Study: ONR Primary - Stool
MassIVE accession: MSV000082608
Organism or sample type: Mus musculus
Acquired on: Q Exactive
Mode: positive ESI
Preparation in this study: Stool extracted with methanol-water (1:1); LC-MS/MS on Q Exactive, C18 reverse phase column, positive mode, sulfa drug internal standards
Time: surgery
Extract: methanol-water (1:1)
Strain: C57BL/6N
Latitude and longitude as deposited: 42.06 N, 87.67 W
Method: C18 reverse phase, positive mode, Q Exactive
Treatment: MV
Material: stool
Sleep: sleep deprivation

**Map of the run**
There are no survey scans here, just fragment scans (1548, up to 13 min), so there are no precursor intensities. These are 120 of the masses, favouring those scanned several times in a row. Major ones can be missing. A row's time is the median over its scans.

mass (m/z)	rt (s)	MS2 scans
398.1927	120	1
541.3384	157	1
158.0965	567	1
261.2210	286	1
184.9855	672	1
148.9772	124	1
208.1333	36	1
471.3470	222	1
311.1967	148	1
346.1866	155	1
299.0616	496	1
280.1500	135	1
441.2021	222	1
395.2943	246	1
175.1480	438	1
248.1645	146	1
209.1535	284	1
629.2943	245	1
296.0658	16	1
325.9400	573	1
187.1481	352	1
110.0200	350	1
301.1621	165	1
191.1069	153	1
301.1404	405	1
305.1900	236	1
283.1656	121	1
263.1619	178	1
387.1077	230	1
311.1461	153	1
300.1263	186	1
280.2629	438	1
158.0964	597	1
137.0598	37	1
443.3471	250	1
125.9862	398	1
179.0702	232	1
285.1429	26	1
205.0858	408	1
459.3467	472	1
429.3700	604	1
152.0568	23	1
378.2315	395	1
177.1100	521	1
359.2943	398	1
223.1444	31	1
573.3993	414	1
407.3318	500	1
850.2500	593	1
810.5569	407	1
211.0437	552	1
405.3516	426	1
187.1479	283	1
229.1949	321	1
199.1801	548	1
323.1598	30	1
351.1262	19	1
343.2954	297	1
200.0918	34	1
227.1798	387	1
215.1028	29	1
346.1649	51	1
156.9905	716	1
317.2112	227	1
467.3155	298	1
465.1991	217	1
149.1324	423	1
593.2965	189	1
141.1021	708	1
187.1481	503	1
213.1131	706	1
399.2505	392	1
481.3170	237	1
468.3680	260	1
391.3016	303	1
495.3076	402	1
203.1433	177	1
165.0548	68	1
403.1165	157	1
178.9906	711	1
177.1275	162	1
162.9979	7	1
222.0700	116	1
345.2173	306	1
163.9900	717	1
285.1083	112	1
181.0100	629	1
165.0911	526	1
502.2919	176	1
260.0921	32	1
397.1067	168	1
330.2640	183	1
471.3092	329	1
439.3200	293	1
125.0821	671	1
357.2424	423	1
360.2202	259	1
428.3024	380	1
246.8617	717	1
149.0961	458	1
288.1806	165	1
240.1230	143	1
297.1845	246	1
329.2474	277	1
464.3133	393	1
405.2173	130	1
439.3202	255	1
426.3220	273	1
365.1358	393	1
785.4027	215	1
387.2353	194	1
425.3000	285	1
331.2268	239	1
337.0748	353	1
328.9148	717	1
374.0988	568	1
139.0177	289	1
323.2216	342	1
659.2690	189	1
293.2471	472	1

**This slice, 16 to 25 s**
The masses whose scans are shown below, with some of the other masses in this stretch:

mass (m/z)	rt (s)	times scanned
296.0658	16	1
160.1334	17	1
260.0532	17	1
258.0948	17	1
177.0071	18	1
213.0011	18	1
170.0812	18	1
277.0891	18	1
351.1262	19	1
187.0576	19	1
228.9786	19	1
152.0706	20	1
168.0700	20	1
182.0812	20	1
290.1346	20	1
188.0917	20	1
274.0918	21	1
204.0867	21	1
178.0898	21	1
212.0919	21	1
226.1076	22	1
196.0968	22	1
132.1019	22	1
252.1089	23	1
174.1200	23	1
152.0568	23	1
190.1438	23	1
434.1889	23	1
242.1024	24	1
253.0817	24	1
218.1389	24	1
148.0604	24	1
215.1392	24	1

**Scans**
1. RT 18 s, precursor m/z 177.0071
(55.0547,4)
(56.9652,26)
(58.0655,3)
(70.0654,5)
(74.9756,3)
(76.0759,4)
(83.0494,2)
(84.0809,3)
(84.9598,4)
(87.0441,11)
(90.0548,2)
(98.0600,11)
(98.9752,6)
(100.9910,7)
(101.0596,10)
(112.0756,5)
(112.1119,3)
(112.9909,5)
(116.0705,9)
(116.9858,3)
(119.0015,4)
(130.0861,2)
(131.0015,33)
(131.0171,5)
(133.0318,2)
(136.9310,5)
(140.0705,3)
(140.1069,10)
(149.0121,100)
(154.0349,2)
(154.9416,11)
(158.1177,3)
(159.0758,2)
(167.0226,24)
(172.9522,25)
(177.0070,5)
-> Reads as calcium adduct ion (CaC4H9O5+). Confidence 0.83.

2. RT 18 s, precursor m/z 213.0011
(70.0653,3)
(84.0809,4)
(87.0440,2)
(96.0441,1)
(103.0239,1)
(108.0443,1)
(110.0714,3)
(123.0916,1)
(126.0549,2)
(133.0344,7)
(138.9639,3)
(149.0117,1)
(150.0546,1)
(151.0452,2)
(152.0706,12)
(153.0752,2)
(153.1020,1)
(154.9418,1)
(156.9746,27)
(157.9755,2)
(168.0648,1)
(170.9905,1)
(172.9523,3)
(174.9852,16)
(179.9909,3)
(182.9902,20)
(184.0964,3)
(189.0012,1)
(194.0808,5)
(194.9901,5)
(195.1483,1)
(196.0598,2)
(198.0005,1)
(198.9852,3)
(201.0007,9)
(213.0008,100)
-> Precursor loses H2O to 194.9901, CH2O to 182.9902, HPO3 to 133.0344. No formula scored well. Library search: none.

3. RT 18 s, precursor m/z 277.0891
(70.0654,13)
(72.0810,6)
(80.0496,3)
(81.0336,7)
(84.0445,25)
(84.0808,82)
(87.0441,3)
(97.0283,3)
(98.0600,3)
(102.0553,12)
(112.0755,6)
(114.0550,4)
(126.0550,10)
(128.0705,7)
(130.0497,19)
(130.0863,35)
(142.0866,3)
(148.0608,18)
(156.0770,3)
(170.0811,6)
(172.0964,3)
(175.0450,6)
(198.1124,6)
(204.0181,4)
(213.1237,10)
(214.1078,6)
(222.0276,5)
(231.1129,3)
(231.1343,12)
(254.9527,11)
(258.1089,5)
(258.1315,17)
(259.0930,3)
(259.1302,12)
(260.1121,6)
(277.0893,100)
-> Fragments with one fitting formula: 170.0811 C8H12NO3+, 130.0863 C6H12NO2+, 130.0497 C5H8NO3+, 128.0705 C6H10NO2+, 126.0550 C6H8NO2+, 112.0755 C6H10NO+, 102.0553 C4H8NO2+, 84.0808 C5H10N+, 84.0445 C4H6NO+, 81.0336 C5H5O+, 72.0810 C4H10N+, 70.0654 C4H8N+. No formula scored well. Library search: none.

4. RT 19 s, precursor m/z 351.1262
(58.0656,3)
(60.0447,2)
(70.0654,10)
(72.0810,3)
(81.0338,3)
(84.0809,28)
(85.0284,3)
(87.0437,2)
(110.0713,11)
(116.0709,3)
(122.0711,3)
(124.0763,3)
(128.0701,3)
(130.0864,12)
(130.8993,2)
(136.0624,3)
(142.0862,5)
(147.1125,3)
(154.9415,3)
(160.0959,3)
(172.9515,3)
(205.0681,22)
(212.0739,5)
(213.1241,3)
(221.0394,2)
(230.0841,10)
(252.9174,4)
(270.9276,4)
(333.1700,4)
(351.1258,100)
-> Precursor loses C6H10O4 to 205.0681. Fragments with one fitting formula: 147.1125 C6H15N2O2+, 142.0862 C7H12NO2+, 130.0864 C6H12NO2+, 124.0763 C7H10NO+, 122.0711 C6H8N3+, 116.0709 C5H10NO2+, 110.0713 C5H8N3+, 87.0437 C4H7O2+, 85.0284 C4H5O2+, 84.0809 C5H10N+, 81.0338 C5H5O+, 72.0810 C4H10N+, 70.0654 C4H8N+, 60.0447 C2H6NO+, 58.0656 C3H8N+. No formula scored well. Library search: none.

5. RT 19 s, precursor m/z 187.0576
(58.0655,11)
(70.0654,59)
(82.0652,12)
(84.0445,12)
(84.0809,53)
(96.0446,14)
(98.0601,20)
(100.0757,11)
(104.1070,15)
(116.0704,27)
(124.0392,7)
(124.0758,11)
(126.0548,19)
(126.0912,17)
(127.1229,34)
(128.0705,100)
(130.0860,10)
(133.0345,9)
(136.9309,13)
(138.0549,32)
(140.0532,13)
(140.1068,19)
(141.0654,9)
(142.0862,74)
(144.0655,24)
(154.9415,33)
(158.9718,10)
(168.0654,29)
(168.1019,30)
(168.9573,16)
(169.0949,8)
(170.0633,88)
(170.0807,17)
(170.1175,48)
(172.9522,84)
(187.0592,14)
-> Fragments with one fitting formula: 141.0654 C6H9N2O2+, 96.0446 C5H6NO+, 84.0445 C4H6NO+, 82.0652 C5H8N+. No formula scored well. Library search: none.

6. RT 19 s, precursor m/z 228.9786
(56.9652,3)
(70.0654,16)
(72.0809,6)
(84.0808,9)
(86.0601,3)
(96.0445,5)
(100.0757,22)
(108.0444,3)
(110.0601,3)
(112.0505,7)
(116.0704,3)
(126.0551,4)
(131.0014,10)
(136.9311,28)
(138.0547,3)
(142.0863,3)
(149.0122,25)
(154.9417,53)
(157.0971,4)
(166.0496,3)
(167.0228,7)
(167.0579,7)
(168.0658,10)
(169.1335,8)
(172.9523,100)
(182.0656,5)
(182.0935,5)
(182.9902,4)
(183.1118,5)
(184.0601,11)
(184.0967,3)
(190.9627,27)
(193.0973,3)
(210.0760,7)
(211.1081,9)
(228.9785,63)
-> Precursor loses HPO3 to 149.0122, H3PO4 to 131.0014. No formula scored well. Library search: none.

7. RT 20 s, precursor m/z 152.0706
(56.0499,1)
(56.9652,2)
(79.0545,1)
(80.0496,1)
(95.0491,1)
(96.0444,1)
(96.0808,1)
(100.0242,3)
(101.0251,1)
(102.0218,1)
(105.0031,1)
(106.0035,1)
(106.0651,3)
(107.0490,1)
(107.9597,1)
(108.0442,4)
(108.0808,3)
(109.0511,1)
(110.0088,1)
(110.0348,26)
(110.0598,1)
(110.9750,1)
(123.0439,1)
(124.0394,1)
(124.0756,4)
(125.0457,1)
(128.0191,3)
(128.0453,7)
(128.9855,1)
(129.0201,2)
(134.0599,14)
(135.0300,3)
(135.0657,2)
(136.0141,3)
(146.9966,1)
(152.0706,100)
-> Ion formula probably C8H10NO2+.

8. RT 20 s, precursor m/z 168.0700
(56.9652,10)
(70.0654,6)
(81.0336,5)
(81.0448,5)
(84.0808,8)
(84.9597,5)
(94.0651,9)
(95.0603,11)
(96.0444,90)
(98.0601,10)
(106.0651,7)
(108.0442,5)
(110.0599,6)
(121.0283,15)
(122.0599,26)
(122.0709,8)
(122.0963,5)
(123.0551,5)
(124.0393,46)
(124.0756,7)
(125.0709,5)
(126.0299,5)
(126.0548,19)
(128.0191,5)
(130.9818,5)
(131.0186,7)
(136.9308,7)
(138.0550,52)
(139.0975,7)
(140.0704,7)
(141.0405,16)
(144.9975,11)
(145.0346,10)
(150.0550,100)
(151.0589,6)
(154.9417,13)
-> Fragments with one fitting formula: 106.0651 C7H8N+, 95.0603 C5H7N2+, 94.0651 C6H8N+. No formula scored well. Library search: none.

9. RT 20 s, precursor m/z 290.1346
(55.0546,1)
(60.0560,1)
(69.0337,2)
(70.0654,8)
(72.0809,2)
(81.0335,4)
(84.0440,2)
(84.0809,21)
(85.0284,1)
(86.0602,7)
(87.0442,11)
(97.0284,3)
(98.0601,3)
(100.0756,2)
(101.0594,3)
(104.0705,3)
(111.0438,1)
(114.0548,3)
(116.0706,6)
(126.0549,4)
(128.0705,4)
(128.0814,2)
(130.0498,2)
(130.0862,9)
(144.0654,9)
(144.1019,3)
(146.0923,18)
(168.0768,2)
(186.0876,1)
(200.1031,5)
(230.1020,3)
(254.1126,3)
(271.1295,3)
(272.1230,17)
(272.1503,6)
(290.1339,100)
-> Ion formula probably C11H20N3O6+. A better scan would help confirm this. Confidence 0.89.
Peak assignments:
  m/z 290.1339 C11H20N3O6+ (precursor)
  m/z 272.1230 C11H18N3O5+
  m/z 254.1126 C11H16N3O4+
  m/z 230.1020 C10H16NO5+
  m/z 200.1031 C8H14N3O3+
  m/z 186.0876 C7H12N3O3+
  m/z 168.0768 C7H10N3O2+
  m/z 146.0923 C5H12N3O2+
  m/z 144.1019 C7H14NO2+
  m/z 144.0654 C6H10NO3+
  m/z 130.0862 C6H12NO2+
  m/z 130.0498 C5H8NO3+
  m/z 128.0814 C5H10N3O+
  m/z 128.0705 C6H10NO2+
  m/z 126.0549 C6H8NO2+
  m/z 116.0706 C5H10NO2+
  m/z 114.0548 C5H8NO2+
  m/z 111.0438 C6H7O2+
  m/z 104.0705 C4H10NO2+
  m/z 101.0594 C5H9O2+
  m/z 100.0756 C5H10NO+
  m/z 98.0601 C5H8NO+
  m/z 97.0284 C5H5O2+
  m/z 87.0442 C4H7O2+
  m/z 86.0602 C4H8NO+
  m/z 85.0284 C4H5O2+
  m/z 84.0809 C5H10N+
  m/z 84.0440 C4H6NO+
  m/z 81.0335 C5H5O+
  m/z 72.0809 C4H10N+
  m/z 70.0654 C4H8N+
  m/z 69.0337 C4H5O+
  m/z 55.0546 C4H7+

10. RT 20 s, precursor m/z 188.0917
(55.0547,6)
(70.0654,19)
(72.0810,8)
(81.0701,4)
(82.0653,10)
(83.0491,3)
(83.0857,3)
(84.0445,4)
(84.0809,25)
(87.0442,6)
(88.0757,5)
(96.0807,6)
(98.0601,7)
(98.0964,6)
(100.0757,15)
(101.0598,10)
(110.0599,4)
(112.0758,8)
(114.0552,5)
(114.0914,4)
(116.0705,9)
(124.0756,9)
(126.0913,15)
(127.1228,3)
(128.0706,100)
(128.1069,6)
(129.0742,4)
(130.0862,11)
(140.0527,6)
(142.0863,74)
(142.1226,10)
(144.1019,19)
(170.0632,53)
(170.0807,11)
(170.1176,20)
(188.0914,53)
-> Ion C8H14NO4+, likely [M+H]+ of C8H13NO4; structure open. Confidence 0.89.
Peak assignments:
  m/z 188.0914 C8H14NO4+ (precursor)
  m/z 170.0807 C8H12NO3+
  m/z 144.1019 C7H14NO2+
  m/z 142.0863 C7H12NO2+
  m/z 130.0862 C6H12NO2+
  m/z 128.0706 C6H10NO2+
  m/z 126.0913 C7H12NO+
  m/z 124.0756 C7H10NO+
  m/z 116.0705 C5H10NO2+
  m/z 114.0914 C6H12NO+
  m/z 114.0552 C5H8NO2+
  m/z 112.0758 C6H10NO+
  m/z 101.0598 C5H9O2+
  m/z 100.0757 C5H10NO+
  m/z 98.0964 C6H12N+
  m/z 98.0601 C5H8NO+
  m/z 96.0807 C6H10N+
  m/z 88.0757 C4H10NO+
  m/z 87.0442 C4H7O2+
  m/z 84.0809 C5H10N+
  m/z 84.0445 C4H6NO+
  m/z 82.0653 C5H8N+
  m/z 81.0701 C6H9+
  m/z 72.0810 C4H10N+
  m/z 70.0654 C4H8N+
  m/z 55.0547 C4H7+

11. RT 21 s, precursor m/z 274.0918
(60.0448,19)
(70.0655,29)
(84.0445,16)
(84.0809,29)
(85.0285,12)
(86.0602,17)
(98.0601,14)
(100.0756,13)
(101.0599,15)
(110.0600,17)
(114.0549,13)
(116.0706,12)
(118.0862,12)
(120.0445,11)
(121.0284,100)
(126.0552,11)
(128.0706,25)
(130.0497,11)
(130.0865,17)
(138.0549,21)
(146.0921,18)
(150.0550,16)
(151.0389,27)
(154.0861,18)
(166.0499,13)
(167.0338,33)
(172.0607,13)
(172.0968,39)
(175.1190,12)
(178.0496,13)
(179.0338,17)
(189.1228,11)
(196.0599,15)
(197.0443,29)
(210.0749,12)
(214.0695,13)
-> Tentatively N-acetylneuraminate, CC(=O)NC1C(O)CC(O)(C(=O)O)OC1C(O)C(O)CO or a related isomer (C11H19NO9, [M+H-2H2O]+). Confidence 0.62.
Peak assignments:
  m/z 197.0443 C9H9O5+
  m/z 196.0599 C9H10NO4+
  m/z 179.0338 C9H7O4+
  m/z 178.0496 C9H8NO3+
  m/z 172.0968 C8H14NO3+
  m/z 172.0607 C7H10NO4+
  m/z 167.0338 C8H7O4+
  m/z 166.0499 C8H8NO3+
  m/z 154.0861 C8H12NO2+
  m/z 151.0389 C8H7O3+
  m/z 150.0550 C8H8NO2+
  m/z 138.0549 C7H8NO2+
  m/z 130.0865 C6H12NO2+
  m/z 130.0497 C5H8NO3+
  m/z 128.0706 C6H10NO2+
  m/z 126.0552 C6H8NO2+
  m/z 121.0284 C7H5O2+
  m/z 120.0445 C7H6NO+
  m/z 118.0862 C5H12NO2+
  m/z 116.0706 C5H10NO2+
  m/z 114.0549 C5H8NO2+
  m/z 110.0600 C6H8NO+
  m/z 101.0599 C5H9O2+
  m/z 100.0756 C5H10NO+
  m/z 98.0601 C5H8NO+
  m/z 86.0602 C4H8NO+
  m/z 85.0285 C4H5O2+
  m/z 84.0809 C5H10N+
  m/z 84.0445 C4H6NO+
  m/z 70.0655 C4H8N+
  m/z 60.0448 C2H6NO+
Candidates, with the chance of each:
  N-acetylneuraminate, CC(=O)NC1C(O)CC(O)(C(=O)O)OC1C(O)C(O)CO as [M+H-2H2O]+, p=0.48
  5-N-Acetyl-2-deoxy-2,3-didehydro-neuraminic acid, CC(=O)NC1C(O)C=C(C(=O)O)OC1C(O)C(O)CO as [M+H-H2O]+, p=0.21
  N-acetyl-2,7-anhydro-alpha-neuraminic acid, CC(=O)NC1C(O)CC2(C(=O)O)OC(C(O)CO)C1O2 as [M+H-H2O]+, p=0.04
  Aceneuramic acid, CC(=O)NC(C(O)CC(=O)C(=O)O)C(O)C(O)C(O)CO as [M+H-2H2O]+, p=0.04
  CC(=O)NC1C2CC(O)(OC1C(O)C(O)CO)C(=O)O2 as [M+H-H2O]+, p=0.03
  none of these, p=0.20

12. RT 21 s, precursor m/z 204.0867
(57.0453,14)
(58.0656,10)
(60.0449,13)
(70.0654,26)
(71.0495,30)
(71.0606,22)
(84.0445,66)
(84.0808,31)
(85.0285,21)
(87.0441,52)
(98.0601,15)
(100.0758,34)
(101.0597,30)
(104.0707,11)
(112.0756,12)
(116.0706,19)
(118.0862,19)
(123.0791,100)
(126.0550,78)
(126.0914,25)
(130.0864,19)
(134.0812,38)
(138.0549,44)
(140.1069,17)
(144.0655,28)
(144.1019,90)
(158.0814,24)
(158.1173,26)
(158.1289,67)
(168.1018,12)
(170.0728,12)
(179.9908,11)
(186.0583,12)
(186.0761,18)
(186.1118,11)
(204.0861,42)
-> Ion formula C8H14NO5+; adduct and structure open. Confidence 0.99.
Peak assignments:
  m/z 204.0861 C8H14NO5+ (precursor)
  m/z 186.0761 C8H12NO4+
  m/z 158.0814 C7H12NO3+
  m/z 144.0655 C6H10NO3+
  m/z 138.0549 C7H8NO2+
  m/z 134.0812 C5H12NO3+
  m/z 130.0864 C6H12NO2+
  m/z 126.0914 C7H12NO+
  m/z 126.0550 C6H8NO2+
  m/z 118.0862 C5H12NO2+
  m/z 116.0706 C5H10NO2+
  m/z 112.0756 C6H10NO+
  m/z 104.0707 C4H10NO2+
  m/z 101.0597 C5H9O2+
  m/z 100.0758 C5H10NO+
  m/z 98.0601 C5H8NO+
  m/z 87.0441 C4H7O2+
  m/z 85.0285 C4H5O2+
  m/z 84.0808 C5H10N+
  m/z 84.0445 C4H6NO+
  m/z 71.0495 C4H7O+
  m/z 70.0654 C4H8N+
  m/z 60.0449 C2H6NO+
  m/z 58.0656 C3H8N+

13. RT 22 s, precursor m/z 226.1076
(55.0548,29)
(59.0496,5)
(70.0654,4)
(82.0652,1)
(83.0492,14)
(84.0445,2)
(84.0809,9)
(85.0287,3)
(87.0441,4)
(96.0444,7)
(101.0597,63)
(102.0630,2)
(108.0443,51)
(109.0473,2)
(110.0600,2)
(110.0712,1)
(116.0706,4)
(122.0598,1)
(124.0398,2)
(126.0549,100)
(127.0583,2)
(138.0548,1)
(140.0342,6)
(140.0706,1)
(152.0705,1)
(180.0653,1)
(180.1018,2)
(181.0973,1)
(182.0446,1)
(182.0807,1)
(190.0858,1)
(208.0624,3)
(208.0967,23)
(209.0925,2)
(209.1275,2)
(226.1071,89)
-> Ion C11H16NO4+, likely [M+H]+ of C11H15NO4; structure open. Confidence 0.86.
Peak assignments:
  m/z 226.1071 C11H16NO4+ (precursor)
  m/z 208.0967 C11H14NO3+
  m/z 140.0342 C6H6NO3+
  m/z 126.0549 C6H8NO2+
  m/z 116.0706 C5H10NO2+
  m/z 108.0443 C6H6NO+
  m/z 101.0597 C5H9O2+
  m/z 96.0444 C5H6NO+
  m/z 84.0809 C5H10N+
  m/z 83.0492 C5H7O+
  m/z 70.0654 C4H8N+
  m/z 59.0496 C3H7O+
  m/z 55.0548 C4H7+

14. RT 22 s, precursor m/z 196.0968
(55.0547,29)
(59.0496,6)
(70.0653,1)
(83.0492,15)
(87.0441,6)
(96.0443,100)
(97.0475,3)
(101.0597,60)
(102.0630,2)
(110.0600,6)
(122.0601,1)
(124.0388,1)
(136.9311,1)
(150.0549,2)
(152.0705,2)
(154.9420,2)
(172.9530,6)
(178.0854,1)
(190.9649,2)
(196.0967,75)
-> Ion formula C10H14NO3+; adduct and structure open. Confidence 0.99.
Peak assignments:
  m/z 196.0967 C10H14NO3+ (precursor)
  m/z 110.0600 C6H8NO+
  m/z 101.0597 C5H9O2+
  m/z 96.0443 C5H6NO+
  m/z 87.0441 C4H7O2+
  m/z 83.0492 C5H7O+
  m/z 59.0496 C3H7O+
  m/z 55.0547 C4H7+
Candidates for C10H13NO3 [M+H]+, with the chance of each:
  5-(4-oxo-1-pyridinyl)pentanoic acid, O=C(O)CCCCn1ccc(=O)cc1, p=0.14
  O=C([O-])CCCC[n+]1cccc(O)c1 (in silico), p=0.03
  none of these, p=0.83

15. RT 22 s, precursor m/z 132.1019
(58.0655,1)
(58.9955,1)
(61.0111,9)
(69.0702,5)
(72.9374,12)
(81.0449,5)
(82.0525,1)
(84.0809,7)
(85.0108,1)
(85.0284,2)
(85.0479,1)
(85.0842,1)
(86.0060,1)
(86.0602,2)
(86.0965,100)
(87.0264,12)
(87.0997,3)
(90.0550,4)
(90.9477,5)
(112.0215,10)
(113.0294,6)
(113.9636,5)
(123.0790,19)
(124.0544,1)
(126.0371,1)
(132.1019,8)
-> Ion C6H14NO2+, likely [M+H]+ of C6H13NO2; structure open. Confidence 0.99. Likely class: Carboxylic acids and derivatives.
Peak assignments:
  m/z 132.1019 C6H14NO2+ (precursor)
  m/z 86.0965 C5H12N+
  m/z 84.0809 C5H10N+
  m/z 69.0702 C5H9+
Candidates for C6H13NO2 [M+H]+, with the chance of each:
  Leucine, CC(C)CC(N)C(=O)O, p=0.29
  Isoleucine, CCC(C)C(N)C(=O)O, p=0.13
  Norleucine, CCCCC(N)C(=O)O, p=0.03
  none of these, p=0.55

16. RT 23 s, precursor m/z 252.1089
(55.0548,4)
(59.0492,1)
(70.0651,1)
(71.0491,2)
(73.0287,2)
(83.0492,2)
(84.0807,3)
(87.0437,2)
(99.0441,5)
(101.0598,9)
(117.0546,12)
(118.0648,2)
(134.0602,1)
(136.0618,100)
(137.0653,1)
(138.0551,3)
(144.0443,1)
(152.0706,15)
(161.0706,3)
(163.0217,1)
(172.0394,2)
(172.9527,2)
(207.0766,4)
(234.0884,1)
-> Formula C10H13N5O3, ion [M+H]+. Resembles Deoxyadenosine (Nc1ncnc2c1ncn2C1CC(O)C(CO)O1) but not peak for peak; possibly an isomer. (Purine nucleosides).
Peak assignments:
  m/z 136.0618 C5H6N5+
  m/z 117.0546 C5H9O3+
  m/z 99.0441 C5H7O2+
  m/z 73.0287 C3H5O2+
  m/z 71.0491 C4H7O+

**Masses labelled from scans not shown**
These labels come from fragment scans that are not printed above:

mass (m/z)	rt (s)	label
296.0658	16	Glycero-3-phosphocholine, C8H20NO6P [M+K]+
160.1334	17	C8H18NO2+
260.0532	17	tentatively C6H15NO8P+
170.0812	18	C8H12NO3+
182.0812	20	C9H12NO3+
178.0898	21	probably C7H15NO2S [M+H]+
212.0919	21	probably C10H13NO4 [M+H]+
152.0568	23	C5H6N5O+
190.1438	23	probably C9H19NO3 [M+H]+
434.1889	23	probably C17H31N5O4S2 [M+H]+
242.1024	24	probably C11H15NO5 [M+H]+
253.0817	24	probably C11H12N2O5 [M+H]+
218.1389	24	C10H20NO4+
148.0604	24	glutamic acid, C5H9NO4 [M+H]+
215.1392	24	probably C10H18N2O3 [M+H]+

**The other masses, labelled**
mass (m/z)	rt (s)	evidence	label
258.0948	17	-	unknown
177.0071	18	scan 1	probably a calcium adduct ion
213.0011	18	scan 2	unknown
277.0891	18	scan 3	unknown
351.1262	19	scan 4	unknown
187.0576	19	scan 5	unknown
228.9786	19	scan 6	unknown
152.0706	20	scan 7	tentatively C8H10NO2+
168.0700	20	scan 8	unknown
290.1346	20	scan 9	tentatively C11H20N3O6+
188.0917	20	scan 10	probably C8H13NO4 [M+H]+
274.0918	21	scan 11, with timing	tentatively N-acetylneuraminate or an isomer, C11H19NO9 [M+H-2H2O]+, though it may just be [M+Na]+ of the molecule that gives 252.1089 (tentatively Deoxyadenosine or an isomer)
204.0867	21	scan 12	C8H14NO5+
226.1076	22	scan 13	probably C11H15NO4 [M+H]+
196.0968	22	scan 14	C10H14NO3+
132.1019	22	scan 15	probably C6H13NO2 [M+H]+
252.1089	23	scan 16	tentatively Deoxyadenosine or an isomer, C10H13N5O3 [M+H]+
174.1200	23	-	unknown